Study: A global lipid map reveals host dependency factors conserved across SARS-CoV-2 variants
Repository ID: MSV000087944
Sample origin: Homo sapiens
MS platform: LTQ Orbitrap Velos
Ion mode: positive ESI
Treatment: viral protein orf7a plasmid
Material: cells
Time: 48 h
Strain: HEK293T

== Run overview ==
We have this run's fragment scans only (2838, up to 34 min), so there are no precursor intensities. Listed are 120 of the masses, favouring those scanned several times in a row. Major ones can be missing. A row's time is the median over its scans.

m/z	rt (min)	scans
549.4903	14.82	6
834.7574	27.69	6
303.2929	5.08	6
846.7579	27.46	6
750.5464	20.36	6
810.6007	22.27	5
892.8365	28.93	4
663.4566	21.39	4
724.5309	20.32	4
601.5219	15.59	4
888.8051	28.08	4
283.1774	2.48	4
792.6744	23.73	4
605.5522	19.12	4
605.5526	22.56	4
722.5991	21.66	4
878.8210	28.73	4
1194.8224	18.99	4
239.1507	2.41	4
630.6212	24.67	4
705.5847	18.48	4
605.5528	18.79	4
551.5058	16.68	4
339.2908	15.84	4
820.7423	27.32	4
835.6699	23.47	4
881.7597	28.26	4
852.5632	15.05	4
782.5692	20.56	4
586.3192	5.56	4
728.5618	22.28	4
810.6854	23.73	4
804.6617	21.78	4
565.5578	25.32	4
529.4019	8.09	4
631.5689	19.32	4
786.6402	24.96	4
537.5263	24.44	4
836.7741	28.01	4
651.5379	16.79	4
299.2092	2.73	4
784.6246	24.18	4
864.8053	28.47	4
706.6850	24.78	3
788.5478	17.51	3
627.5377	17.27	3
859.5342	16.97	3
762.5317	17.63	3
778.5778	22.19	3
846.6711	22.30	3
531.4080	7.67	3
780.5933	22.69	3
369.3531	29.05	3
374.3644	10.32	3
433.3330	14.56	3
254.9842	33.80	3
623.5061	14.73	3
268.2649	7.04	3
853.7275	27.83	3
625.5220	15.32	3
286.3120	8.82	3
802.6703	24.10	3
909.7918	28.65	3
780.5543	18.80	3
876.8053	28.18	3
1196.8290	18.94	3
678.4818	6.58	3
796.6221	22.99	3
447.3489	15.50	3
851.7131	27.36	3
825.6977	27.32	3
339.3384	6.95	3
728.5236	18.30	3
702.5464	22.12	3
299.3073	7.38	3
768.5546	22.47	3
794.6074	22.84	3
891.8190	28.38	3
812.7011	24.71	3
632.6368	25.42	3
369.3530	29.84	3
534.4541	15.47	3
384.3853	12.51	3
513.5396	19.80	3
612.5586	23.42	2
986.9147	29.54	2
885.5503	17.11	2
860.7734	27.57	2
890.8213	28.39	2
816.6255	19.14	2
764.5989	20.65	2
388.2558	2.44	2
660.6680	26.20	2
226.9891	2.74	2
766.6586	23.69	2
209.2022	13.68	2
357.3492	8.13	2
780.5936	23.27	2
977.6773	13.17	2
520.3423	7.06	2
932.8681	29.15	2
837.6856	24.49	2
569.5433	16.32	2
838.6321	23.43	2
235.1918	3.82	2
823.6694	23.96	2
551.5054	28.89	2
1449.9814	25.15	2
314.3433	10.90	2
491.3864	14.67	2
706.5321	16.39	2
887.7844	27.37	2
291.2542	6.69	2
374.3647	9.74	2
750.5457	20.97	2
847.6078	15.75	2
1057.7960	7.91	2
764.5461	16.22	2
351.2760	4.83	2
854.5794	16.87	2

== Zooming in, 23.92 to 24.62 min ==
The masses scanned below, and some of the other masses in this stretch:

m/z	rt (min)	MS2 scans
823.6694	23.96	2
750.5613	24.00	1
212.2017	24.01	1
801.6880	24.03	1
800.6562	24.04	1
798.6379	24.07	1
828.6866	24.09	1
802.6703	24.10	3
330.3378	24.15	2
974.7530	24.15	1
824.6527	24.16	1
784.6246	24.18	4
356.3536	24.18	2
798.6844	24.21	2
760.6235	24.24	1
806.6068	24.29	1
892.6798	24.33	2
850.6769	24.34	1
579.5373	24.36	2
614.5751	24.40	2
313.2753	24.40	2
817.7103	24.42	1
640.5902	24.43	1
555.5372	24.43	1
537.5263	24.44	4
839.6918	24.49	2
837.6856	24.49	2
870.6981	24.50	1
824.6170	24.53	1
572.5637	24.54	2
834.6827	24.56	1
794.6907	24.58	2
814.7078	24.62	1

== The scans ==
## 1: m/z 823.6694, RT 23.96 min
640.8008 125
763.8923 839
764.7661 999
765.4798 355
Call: Composition C46H93N2NaO6P+; not identified further. A better scan would help confirm this. Much of the strong signal is not assigned to this ion.

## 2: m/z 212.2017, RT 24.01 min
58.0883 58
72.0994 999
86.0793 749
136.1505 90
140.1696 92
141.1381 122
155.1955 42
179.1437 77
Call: Tentative composition C13H26NO+. Much of the strong signal is not assigned to this ion.

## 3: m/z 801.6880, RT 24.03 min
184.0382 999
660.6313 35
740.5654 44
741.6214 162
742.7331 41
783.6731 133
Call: Probably SM 41:1;O2, C46H93N2O6P, as [M+H]+.
Peak assignments: 184.0382 C4H11NO5P+ | 741.6214 C44H86O6P+

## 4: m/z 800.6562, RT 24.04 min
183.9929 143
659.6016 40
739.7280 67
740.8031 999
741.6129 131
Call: Tentative composition C46H91NO7P+. A better scan would help confirm this. Much of the strong signal is not assigned to this ion.

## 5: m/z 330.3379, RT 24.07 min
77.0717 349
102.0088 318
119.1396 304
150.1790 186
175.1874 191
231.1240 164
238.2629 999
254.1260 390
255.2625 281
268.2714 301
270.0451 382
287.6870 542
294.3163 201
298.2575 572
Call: Tentative composition C20H44NO2+. Much of the strong signal is not assigned to this ion.

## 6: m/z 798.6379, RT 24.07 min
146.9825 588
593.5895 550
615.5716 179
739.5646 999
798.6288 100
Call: Probably PC O-36:0, C44H90NO7P, as [M+Na]+.
Peak assignments: 146.9825 C2H5NaO4P+ | 593.5895 C39H77O3+ | 615.5716 C39H76NaO3+ | 739.5646 C41H81NaO7P+

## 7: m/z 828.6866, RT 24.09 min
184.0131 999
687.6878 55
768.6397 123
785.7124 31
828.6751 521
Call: Tentative composition C48H95NO7P+. A better scan would help confirm this.

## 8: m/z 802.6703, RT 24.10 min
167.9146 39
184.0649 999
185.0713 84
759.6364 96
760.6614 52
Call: Tentative composition C46H93NO7P+. A better scan would help confirm this.
Peak assignments: 760.6614 C44H91NO6P+

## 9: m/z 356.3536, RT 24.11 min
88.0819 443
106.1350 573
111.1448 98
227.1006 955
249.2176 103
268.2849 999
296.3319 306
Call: C22H46NO2+; most likely C22H45NO2 as [M+H]+. No structure assigned. Much of the strong signal is not assigned to this ion.

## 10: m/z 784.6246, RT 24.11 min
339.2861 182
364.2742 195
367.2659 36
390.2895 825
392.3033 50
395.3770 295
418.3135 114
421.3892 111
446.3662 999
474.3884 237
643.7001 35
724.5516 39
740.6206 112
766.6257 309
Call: Tentative composition C45H87NO7P+.

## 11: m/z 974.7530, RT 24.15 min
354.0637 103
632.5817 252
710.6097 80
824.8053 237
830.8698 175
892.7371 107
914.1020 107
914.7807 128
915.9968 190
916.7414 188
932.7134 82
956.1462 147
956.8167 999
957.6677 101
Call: Tentative composition C54H104NO13+. A better scan would help confirm this.

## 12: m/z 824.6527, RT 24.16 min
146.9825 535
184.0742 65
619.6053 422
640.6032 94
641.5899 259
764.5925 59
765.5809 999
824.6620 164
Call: Tentative composition C46H92NNaO7P+. Class: Glycerophospholipids.
Peak assignments: 146.9825 C2H5NaO4P+ | 619.6053 C41H79O3+ | 640.6032 C41H79NNaO2+ | 641.5899 C43H77O3+ | 765.5809 C43H83NaO7P+ | 824.6620 precursor

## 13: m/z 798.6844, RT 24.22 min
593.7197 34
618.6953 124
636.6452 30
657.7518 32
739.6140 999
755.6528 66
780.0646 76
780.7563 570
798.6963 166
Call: Probably HexCer 41:1;O2, C47H91NO8, as [M+H]+. A better scan would help confirm this.
Peak assignments: 618.6953 C43H88N+ | 739.6140 C44H83O8+

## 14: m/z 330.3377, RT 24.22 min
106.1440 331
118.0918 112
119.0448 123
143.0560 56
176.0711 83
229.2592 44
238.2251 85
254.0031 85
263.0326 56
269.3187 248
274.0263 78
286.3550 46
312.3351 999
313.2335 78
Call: Tentative composition C20H44NO2+. Much of the strong signal is not assigned to this ion.

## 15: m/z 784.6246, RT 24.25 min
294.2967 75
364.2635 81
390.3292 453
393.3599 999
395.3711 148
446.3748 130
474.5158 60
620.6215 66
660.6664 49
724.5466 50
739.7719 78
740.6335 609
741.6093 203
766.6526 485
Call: Composition C45H87NO7P+; not identified further. A better scan would help confirm this.

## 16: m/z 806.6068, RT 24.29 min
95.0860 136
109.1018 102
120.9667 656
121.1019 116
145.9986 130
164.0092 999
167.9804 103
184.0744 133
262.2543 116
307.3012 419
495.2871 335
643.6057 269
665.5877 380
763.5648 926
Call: Tentative composition C45H86NNaO7P+. Class: Glycerophospholipids.
Peak assignments: 95.0860 C7H11+ | 109.1018 C8H13+ | 121.1019 C9H13+ | 145.9986 C2H6NNaO3P+ | 164.0092 C2H8NNaO4P+ | 262.2543 C18H32N+ | 307.3012 C21H39O+ | 495.2871 C25H45NaO6P+ | 643.6057 C43H79O3+ | 763.5648 C43H81NaO7P+

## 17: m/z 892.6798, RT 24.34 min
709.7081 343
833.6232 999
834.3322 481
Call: Composition C50H96NNaO8P+; not identified further. A better scan would help confirm this.

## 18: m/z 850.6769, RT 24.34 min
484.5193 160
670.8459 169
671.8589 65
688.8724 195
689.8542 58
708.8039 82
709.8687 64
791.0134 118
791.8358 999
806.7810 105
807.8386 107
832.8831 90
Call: Tentative composition C48H93NNaO9+. Another ion of the same compound would help confirm this.

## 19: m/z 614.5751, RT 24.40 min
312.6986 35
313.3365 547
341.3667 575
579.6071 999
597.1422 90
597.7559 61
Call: Tentative composition C37H76NO5+. A better scan would help confirm this.

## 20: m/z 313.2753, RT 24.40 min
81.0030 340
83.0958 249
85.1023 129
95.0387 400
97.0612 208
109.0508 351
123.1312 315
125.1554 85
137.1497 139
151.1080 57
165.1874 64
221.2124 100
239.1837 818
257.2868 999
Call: Tentative composition C19H37O3+. A better scan would help confirm this. Much of the strong signal is not assigned to this ion.

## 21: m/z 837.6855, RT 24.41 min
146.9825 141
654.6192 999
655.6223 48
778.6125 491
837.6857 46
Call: Probably SM 42:1;O2, C47H95N2O6P, as [M+Na]+.
Peak assignments: 146.9825 C2H5NaO4P+ | 654.6192 C42H81NNaO2+ | 778.6125 C44H86NNaO6P+ | 837.6857 precursor

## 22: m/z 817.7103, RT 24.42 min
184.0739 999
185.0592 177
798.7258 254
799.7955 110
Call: Tentatively the lipid SM 42:1;O2 (C47H95N2O6P, [M+H]+). The selected precursor is its M+2 isotope peak.

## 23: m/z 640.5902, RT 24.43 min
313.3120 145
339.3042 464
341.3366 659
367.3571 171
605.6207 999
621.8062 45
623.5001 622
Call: Tentative composition C39H78NO5+. Much of the strong signal is not assigned to this ion.

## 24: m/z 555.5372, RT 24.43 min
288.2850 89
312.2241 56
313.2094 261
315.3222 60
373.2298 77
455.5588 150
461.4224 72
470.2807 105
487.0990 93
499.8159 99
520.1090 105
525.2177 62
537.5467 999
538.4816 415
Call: Tentative composition C35H71O4+. Another ion of the same compound would help confirm this. Much of the strong signal is not assigned to this ion.

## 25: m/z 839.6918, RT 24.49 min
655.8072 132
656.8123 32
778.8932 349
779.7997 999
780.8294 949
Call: Composition C47H95N2NaO6P+; not identified further. The selected precursor is its M+2 isotope peak.

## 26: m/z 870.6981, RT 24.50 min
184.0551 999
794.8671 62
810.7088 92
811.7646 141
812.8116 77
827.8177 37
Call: Tentative composition C50H97NO8P+. A better scan would help confirm this. Much of the strong signal is not assigned to this ion.

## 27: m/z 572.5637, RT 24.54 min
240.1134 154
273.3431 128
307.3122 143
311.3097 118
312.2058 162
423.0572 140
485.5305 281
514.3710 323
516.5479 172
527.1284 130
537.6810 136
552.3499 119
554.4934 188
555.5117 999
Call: Tentative composition C35H74NO4+. A better scan would help confirm this.

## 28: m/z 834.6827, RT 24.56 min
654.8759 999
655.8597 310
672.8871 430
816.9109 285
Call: Composition C48H93NNaO8+; not identified further. Another ion of the same compound would help confirm this.

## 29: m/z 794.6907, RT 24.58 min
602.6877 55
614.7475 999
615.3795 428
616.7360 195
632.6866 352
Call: Composition C48H92NO7+; not identified further. A better scan would help confirm this. Much of the strong signal is not assigned to this ion.

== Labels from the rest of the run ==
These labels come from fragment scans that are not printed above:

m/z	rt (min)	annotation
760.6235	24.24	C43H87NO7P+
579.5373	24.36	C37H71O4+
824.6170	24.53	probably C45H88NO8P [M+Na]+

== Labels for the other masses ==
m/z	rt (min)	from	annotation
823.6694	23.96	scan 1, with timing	probably [M+Na]+ of the molecule that gives 801.6880 (likely SM 41:1;O2)
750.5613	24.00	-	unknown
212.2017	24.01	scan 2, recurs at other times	tentatively C13H26NO+ (the spectrum may be mixed) (perhaps background, or a peak's tail)
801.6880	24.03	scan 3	likely SM 41:1;O2, C46H93N2O6P [M+H]+
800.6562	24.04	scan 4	tentatively C46H91NO7P+ (the spectrum may be mixed)
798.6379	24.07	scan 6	likely PC O-36:0, C44H90NO7P [M+Na]+
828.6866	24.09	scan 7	tentatively C48H95NO7P+
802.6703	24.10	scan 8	tentatively C46H93NO7P+
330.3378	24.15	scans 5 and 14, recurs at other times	tentatively C20H44NO2+ (the spectrum may be mixed) (perhaps background, or a peak's tail)
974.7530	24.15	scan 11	tentatively C54H104NO13+
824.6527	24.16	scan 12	tentatively C46H92NNaO7P+
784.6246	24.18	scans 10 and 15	tentatively C45H87NO7P+
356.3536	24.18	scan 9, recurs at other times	probably C22H45NO2 [M+H]+ (the spectrum may be mixed) (perhaps background, or a peak's tail)
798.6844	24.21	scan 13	likely HexCer 41:1;O2, C47H91NO8 [M+H]+
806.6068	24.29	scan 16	tentatively C45H86NNaO7P+
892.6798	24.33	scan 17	probably C50H96NNaO8P+
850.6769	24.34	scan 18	tentatively C48H93NNaO9+
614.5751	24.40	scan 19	tentatively C37H76NO5+
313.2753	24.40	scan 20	tentatively C19H37O3+ (the spectrum may be mixed)
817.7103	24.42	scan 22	perhaps an isotope peak of C47H96N2O6P+
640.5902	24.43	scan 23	tentatively C39H78NO5+ (the spectrum may be mixed)
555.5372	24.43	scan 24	tentatively C35H71O4+ (the spectrum may be mixed)
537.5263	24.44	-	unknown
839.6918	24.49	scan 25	perhaps an isotope peak of C47H95N2NaO6P+
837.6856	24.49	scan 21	likely SM 42:1;O2, C47H95N2O6P [M+Na]+
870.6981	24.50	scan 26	tentatively C50H97NO8P+ (the spectrum may be mixed)
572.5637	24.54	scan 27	tentatively C35H74NO4+
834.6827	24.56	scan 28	probably C48H93NNaO8+
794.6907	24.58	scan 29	probably C48H92NO7+ (the spectrum may be mixed)
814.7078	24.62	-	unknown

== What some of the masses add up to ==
- At 24.03 min, 2 masses probably come from one molecule, likely SM 41:1;O2 (C46H93N2O6P): 801.6880 [M+H]+ and 823.6694 [M+Na]+.